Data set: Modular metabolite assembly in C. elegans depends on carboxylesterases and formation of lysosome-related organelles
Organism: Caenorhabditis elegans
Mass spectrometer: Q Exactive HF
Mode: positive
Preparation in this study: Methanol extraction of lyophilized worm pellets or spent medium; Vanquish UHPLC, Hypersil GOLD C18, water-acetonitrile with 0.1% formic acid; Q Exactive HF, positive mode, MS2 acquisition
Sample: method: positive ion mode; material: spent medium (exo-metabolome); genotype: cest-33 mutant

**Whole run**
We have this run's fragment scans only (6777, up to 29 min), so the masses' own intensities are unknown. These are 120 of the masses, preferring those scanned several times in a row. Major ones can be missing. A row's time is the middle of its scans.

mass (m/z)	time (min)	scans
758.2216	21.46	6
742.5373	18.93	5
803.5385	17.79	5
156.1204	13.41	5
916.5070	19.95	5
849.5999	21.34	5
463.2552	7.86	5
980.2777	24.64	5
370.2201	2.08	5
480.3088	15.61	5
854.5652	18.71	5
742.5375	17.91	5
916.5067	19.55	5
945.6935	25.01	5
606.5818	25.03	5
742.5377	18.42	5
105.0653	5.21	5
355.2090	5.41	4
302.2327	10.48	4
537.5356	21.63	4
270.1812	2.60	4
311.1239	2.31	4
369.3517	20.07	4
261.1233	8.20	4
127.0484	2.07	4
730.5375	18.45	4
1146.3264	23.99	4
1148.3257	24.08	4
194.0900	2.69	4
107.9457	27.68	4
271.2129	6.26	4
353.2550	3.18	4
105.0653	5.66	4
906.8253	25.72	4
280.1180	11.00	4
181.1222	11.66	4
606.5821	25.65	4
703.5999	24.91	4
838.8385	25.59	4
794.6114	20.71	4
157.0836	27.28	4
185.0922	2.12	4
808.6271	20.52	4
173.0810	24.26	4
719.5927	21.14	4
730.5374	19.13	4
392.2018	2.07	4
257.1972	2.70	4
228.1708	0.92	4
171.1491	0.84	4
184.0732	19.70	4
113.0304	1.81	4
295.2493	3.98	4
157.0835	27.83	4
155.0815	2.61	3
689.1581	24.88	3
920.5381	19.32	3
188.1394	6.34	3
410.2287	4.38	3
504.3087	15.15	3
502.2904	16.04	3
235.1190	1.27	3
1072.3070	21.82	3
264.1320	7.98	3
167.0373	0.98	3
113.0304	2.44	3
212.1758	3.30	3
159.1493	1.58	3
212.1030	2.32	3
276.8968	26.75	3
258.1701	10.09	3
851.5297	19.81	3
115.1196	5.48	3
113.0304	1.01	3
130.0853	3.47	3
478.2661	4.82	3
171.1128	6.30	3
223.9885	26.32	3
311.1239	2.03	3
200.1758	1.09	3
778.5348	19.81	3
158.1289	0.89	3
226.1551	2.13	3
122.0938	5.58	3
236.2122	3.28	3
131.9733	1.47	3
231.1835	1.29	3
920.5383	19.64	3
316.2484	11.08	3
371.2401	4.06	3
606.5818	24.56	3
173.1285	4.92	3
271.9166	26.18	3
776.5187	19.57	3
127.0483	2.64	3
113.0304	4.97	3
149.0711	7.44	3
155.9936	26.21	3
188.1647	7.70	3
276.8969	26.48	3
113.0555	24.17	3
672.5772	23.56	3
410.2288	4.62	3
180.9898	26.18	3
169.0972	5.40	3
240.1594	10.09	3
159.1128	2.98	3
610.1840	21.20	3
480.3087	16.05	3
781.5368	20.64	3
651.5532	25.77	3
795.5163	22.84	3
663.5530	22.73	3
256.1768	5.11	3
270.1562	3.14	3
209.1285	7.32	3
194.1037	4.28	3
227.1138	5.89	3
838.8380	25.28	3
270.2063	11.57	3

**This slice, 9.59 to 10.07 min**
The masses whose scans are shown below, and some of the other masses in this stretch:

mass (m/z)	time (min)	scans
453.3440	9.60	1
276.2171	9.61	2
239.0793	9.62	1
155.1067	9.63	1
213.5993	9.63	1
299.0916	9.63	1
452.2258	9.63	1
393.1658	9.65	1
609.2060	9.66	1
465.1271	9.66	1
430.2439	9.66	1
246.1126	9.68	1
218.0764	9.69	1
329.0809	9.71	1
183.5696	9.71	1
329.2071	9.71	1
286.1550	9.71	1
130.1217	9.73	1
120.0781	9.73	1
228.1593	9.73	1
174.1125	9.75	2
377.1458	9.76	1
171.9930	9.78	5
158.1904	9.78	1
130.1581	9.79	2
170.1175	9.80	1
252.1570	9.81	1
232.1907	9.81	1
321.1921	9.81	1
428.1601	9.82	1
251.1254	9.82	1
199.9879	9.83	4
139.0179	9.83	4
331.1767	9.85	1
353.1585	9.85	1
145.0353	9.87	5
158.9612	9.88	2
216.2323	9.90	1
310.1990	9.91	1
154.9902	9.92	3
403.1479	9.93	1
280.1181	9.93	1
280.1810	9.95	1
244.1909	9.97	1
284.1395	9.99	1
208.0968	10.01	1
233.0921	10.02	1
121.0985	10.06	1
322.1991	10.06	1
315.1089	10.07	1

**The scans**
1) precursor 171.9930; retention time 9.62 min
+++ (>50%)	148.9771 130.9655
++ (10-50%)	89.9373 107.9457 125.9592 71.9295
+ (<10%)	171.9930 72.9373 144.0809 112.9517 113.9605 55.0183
Likely inorganic or metal-containing ion.

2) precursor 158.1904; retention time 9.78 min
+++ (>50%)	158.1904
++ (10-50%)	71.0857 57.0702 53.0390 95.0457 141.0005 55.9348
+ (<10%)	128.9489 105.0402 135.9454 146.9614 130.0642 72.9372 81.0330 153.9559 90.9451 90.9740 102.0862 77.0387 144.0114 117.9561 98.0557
Ion formula C10H24N+; adduct and structure open.

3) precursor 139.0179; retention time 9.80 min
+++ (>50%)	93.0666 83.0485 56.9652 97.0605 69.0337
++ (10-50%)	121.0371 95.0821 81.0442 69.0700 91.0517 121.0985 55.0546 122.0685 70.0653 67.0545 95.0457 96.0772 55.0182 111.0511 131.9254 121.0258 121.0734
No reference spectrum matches. No formula scored well.

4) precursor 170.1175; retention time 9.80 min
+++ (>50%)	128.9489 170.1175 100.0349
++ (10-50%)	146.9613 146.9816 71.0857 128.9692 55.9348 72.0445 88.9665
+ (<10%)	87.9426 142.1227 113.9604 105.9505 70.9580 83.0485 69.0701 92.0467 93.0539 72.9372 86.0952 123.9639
Ion formula C9H16NO2+; adduct and structure open. Another ion of the same compound would help confirm this. Some main peaks are unassigned, so the spectrum may be mixed.

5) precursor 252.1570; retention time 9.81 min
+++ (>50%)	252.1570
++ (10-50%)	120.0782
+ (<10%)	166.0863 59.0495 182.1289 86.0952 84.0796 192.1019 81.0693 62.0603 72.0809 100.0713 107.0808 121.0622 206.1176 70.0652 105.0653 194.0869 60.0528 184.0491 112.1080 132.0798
Likely formula C12H23NO3 ([M+Na]+, ion C12H23NNaO3+). Another ion of the same compound would help confirm this.
Peaks:
- 252.1570 C12H23NNaO3+ (precursor)
- 132.0798 C9H10N+
- 121.0622 C6H10NaO+
- 120.0782 C6H11NNa+
- 86.0952 C5H12N+
- 84.0796 C5H10N+
- 81.0693 C6H9+
- 72.0809 C4H10N+
- 70.0652 C4H8N+
- 62.0603 C2H8NO+
- 59.0495 C3H7O+

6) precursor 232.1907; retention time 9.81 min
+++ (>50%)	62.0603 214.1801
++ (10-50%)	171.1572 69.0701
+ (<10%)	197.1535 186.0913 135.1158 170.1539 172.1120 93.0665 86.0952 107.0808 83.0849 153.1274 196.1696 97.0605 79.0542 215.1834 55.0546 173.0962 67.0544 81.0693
Likely formula C12H25NO3 ([M+H]+, ion C12H26NO3+). Class: Organonitrogen compounds.
Peaks:
- 214.1801 C12H24NO2+ (H2O lost)
- 197.1535 C12H21O2+ (H2O + NH3 lost)
- 170.1539 C10H20NO+ (C2H6O2 lost)
- 135.1158 C10H15+
- 86.0952 C5H12N+
- 83.0849 C6H11+
- 69.0701 C5H9+
- 62.0603 C2H8NO+
Candidates for C12H25NO3 [M+H]+, with the chance of each:
- CCCCCCCC(O)CC(=O)NCCO (in silico), p=0.17
- something else, p=0.83

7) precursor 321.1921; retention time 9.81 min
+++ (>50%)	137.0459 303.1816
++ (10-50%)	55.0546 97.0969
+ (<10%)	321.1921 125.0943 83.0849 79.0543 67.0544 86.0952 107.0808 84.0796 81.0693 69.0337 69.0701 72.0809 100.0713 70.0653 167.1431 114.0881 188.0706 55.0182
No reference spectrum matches. No formula scored well. Losses from the precursor: H2O to 303.1816. Fragments with one fitting formula: 83.0849 C6H11+, 79.0543 C6H7+.

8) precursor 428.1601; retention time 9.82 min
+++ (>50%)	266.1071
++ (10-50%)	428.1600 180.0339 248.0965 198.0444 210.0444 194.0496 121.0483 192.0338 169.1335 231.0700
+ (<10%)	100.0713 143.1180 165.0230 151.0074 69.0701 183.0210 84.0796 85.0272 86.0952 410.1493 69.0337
Likely formula C17H25N5O6S ([M+H]+, ion C17H26N5O6S+).
Peaks:
- 428.1600 C17H26N5O6S+ (precursor)
- 266.1071 C13H18N2O2S+•
- 231.0700 C11H11N4S+
- 210.0444 C7H8N5OS+
- 198.0444 C6H8N5OS+
- 194.0496 C7H8N5S+
- 192.0338 C7H6N5S+
- 183.0210 C7H7N2O2S+
- 180.0339 C6H6N5S+
- 169.1335 C9H17N2O+
- 165.0230 C6H5N4S+
- 151.0074 C5H3N4S+
- 143.1180 C7H15N2O+
- 121.0483 C4H9O4+
- 84.0796 C5H10N+
- 69.0701 C5H9+
Candidates for C17H25N5O6S [M+H]+, with the chance of each:
- CSc1nc(NCC=C(C)COC2OC(CO)C(O)C(O)C2O)c2[nH]cnc2n1 (in silico), p=0.15
- something else, p=0.85

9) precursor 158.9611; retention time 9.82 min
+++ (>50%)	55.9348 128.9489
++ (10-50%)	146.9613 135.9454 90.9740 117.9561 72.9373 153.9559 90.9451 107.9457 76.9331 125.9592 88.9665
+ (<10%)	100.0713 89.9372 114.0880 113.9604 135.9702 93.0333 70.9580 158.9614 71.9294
Likely inorganic or metal-containing ion.

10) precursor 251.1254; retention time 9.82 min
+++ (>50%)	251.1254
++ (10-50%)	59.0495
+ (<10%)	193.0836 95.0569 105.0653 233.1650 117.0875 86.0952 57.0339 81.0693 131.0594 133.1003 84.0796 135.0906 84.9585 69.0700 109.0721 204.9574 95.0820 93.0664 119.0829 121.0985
Likely formula C12H20O4 ([M+Na]+, ion C12H20NaO4+). Another ion of the same compound would help confirm this.
Peaks:
- 251.1254 C12H20NaO4+ (precursor)
- 193.0836 C9H14NaO3+ (C3H6O lost)
- 133.1003 C10H13+
- 81.0693 C6H9+
- 69.0700 C5H9+
- 59.0495 C3H7O+
- 57.0339 C3H5O+

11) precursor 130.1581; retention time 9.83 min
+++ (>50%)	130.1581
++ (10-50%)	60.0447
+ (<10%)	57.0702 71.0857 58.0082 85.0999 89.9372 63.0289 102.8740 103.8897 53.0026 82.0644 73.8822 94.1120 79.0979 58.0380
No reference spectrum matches. No formula scored well. Losses from the precursor: C2H7N to 85.0999. Fragments with one fitting formula: 71.0857 C5H11+.

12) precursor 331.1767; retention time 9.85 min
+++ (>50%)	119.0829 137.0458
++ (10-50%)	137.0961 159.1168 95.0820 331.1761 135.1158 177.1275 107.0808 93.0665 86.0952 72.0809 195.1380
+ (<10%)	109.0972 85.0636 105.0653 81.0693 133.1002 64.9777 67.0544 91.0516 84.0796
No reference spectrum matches. No formula scored well. Fragments with one fitting formula: 133.1002 C10H13+, 107.0808 C3H11N2O2+, 105.0653 C3H9N2O2+, 81.0693 C6H9+, 72.0809 C4H10N+, 67.0544 C5H7+.

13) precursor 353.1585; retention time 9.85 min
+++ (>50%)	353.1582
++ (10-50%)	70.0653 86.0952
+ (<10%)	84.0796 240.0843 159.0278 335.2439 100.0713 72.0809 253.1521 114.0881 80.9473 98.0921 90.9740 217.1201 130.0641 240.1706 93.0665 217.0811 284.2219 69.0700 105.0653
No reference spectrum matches. No formula scored well. Fragments with one fitting formula: 72.0809 C4H10N+, 70.0653 C4H8N+, 69.0700 C5H9+. Often a marker: 70.0653 (proline immonium); isomers are possible.

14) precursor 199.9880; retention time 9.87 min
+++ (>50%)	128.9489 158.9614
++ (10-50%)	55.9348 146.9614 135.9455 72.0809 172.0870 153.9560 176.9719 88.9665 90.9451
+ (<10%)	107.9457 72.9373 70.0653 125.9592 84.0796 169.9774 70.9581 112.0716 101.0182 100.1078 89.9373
Likely inorganic or metal-containing ion.

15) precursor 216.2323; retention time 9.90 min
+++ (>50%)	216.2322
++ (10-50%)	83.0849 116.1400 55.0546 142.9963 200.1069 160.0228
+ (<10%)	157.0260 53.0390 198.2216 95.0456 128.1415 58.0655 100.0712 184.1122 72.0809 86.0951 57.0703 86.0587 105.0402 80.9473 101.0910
Likely formula C13H29NO ([M+H]+, ion C13H30NO+).

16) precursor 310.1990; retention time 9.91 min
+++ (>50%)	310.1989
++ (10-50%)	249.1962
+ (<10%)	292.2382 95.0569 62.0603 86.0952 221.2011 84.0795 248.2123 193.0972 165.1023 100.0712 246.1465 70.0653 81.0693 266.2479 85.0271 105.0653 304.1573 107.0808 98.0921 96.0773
Ion formula C15H29NNaO4+; adduct and structure open. Another ion of the same compound would help confirm this.

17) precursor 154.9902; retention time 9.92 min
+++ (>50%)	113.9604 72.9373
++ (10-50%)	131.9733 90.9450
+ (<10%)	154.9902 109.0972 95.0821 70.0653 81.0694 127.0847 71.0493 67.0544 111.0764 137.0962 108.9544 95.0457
Likely inorganic or metal-containing ion.

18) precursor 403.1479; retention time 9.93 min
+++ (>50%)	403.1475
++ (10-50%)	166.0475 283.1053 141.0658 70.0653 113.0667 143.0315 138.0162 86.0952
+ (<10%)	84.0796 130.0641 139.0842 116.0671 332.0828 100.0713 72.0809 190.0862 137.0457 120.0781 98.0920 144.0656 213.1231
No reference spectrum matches. No formula scored well. Fragments with one fitting formula: 137.0457 C5H5N4O+, 72.0809 C4H10N+, 70.0653 C4H8N+. Often a marker: 70.0653 (proline immonium); isomers are possible.

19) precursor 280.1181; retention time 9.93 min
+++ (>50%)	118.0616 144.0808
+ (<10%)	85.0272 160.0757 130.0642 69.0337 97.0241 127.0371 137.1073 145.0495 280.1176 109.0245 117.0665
[M+H]+ of C14H17NO5; best candidate, uncertain: iglu#1, OCC1OC(n2ccc3ccccc32)C(O)C(O)C1O.
Peaks:
- 280.1176 C14H18NO5+ (precursor)
- 160.0757 C10H10NO+
- 144.0808 C10H10N+
- 85.0272 C4H5O2+
Candidates for C14H17NO5 [M+H]+, with the chance of each:
- iglu#1, OCC1OC(n2ccc3ccccc32)C(O)C(O)C1O, p=0.51
- something else, p=0.49

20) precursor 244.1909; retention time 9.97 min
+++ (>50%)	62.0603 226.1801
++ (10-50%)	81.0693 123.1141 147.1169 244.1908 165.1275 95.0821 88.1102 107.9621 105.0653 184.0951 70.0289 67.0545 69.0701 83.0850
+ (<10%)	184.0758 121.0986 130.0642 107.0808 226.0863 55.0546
Likely formula C13H25NO3 ([M+H]+, ion C13H26NO3+).
Peaks:
- 244.1908 C13H26NO3+ (precursor)
- 226.1801 C13H24NO2+ (H2O lost)
- 165.1275 C11H17O+
- 147.1169 C11H15+
- 83.0850 C6H11+
- 81.0693 C6H9+
- 70.0289 C3H4NO+
- 69.0701 C5H9+
- 67.0545 C5H7+
- 62.0603 C2H8NO+
- 55.0546 C4H7+
Candidates for C13H25NO3 [M+H]+, with the chance of each:
- CC(=O)CCCCCCCCC(=O)NCCO (in silico), p=0.11
- something else, p=0.89

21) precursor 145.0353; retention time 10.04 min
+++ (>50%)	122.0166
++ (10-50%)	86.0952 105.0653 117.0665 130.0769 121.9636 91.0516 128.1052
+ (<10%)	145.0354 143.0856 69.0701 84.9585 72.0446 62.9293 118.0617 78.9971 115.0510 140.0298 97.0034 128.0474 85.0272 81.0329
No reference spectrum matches. No formula scored well. Fragments with one fitting formula: 72.0446 C3H6NO+.

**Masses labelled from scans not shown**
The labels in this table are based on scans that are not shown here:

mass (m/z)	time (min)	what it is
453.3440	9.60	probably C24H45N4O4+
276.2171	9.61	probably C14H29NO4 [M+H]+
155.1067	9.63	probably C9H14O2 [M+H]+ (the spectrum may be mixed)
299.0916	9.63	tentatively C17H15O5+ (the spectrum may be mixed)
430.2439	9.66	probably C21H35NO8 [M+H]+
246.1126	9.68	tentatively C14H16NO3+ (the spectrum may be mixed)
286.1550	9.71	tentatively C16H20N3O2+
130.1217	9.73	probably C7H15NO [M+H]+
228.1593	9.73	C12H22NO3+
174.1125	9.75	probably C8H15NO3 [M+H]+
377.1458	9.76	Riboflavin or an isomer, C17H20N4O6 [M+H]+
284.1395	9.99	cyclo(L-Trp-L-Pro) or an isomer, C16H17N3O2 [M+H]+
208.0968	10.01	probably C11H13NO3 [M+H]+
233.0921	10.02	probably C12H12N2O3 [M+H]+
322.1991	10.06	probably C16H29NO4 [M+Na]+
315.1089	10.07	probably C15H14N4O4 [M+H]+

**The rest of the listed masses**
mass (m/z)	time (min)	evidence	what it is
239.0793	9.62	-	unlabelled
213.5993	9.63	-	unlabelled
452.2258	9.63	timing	probably [M+Na]+ of the molecule that gives 430.2439 (C21H35NO8)
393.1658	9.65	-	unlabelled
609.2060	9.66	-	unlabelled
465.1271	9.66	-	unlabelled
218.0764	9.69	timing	probably [M+2Na-H]+ of the molecule that gives 174.1125 (C8H15NO3)
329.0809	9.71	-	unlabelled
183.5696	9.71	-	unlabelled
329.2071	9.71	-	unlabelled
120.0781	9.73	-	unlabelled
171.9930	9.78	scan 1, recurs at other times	probably an inorganic or metal-containing ion (perhaps background, or a peak's tail)
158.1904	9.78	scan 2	probably C10H24N+
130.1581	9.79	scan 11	unlabelled
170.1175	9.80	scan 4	probably C9H16NO2+ (the spectrum may be mixed)
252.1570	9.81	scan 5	probably C12H23NO3 [M+Na]+
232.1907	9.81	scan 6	probably C12H25NO3 [M+H]+
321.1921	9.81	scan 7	unlabelled
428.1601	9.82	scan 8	probably C17H25N5O6S [M+H]+
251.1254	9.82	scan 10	probably C12H20O4 [M+Na]+
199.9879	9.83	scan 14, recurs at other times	probably an inorganic or metal-containing ion (perhaps background, or a peak's tail)
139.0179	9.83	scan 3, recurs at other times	unlabelled (perhaps background, or a peak's tail)
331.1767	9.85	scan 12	unlabelled
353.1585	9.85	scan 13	unlabelled
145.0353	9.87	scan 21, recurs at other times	unlabelled (perhaps background, or a peak's tail)
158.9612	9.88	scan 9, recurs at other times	probably an inorganic or metal-containing ion (perhaps background, or a peak's tail)
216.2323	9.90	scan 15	probably C13H29NO [M+H]+
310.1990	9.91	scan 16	probably C15H29NNaO4+
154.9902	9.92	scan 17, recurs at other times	probably an inorganic or metal-containing ion (perhaps background, or a peak's tail)
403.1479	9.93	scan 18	unlabelled
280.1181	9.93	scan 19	tentatively iglu#1, C14H17NO5 [M+H]+
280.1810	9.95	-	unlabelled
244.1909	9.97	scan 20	probably C13H25NO3 [M+H]+
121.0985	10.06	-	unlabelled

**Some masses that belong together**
- At 9.66 min, 2 masses probably come from one molecule, C21H35NO8: 430.2439 [M+H]+ and 452.2258 [M+Na]+.
- At 9.75 min, 2 masses probably come from one molecule, C8H15NO3: 174.1125 [M+H]+ and 218.0764 [M+2Na-H]+.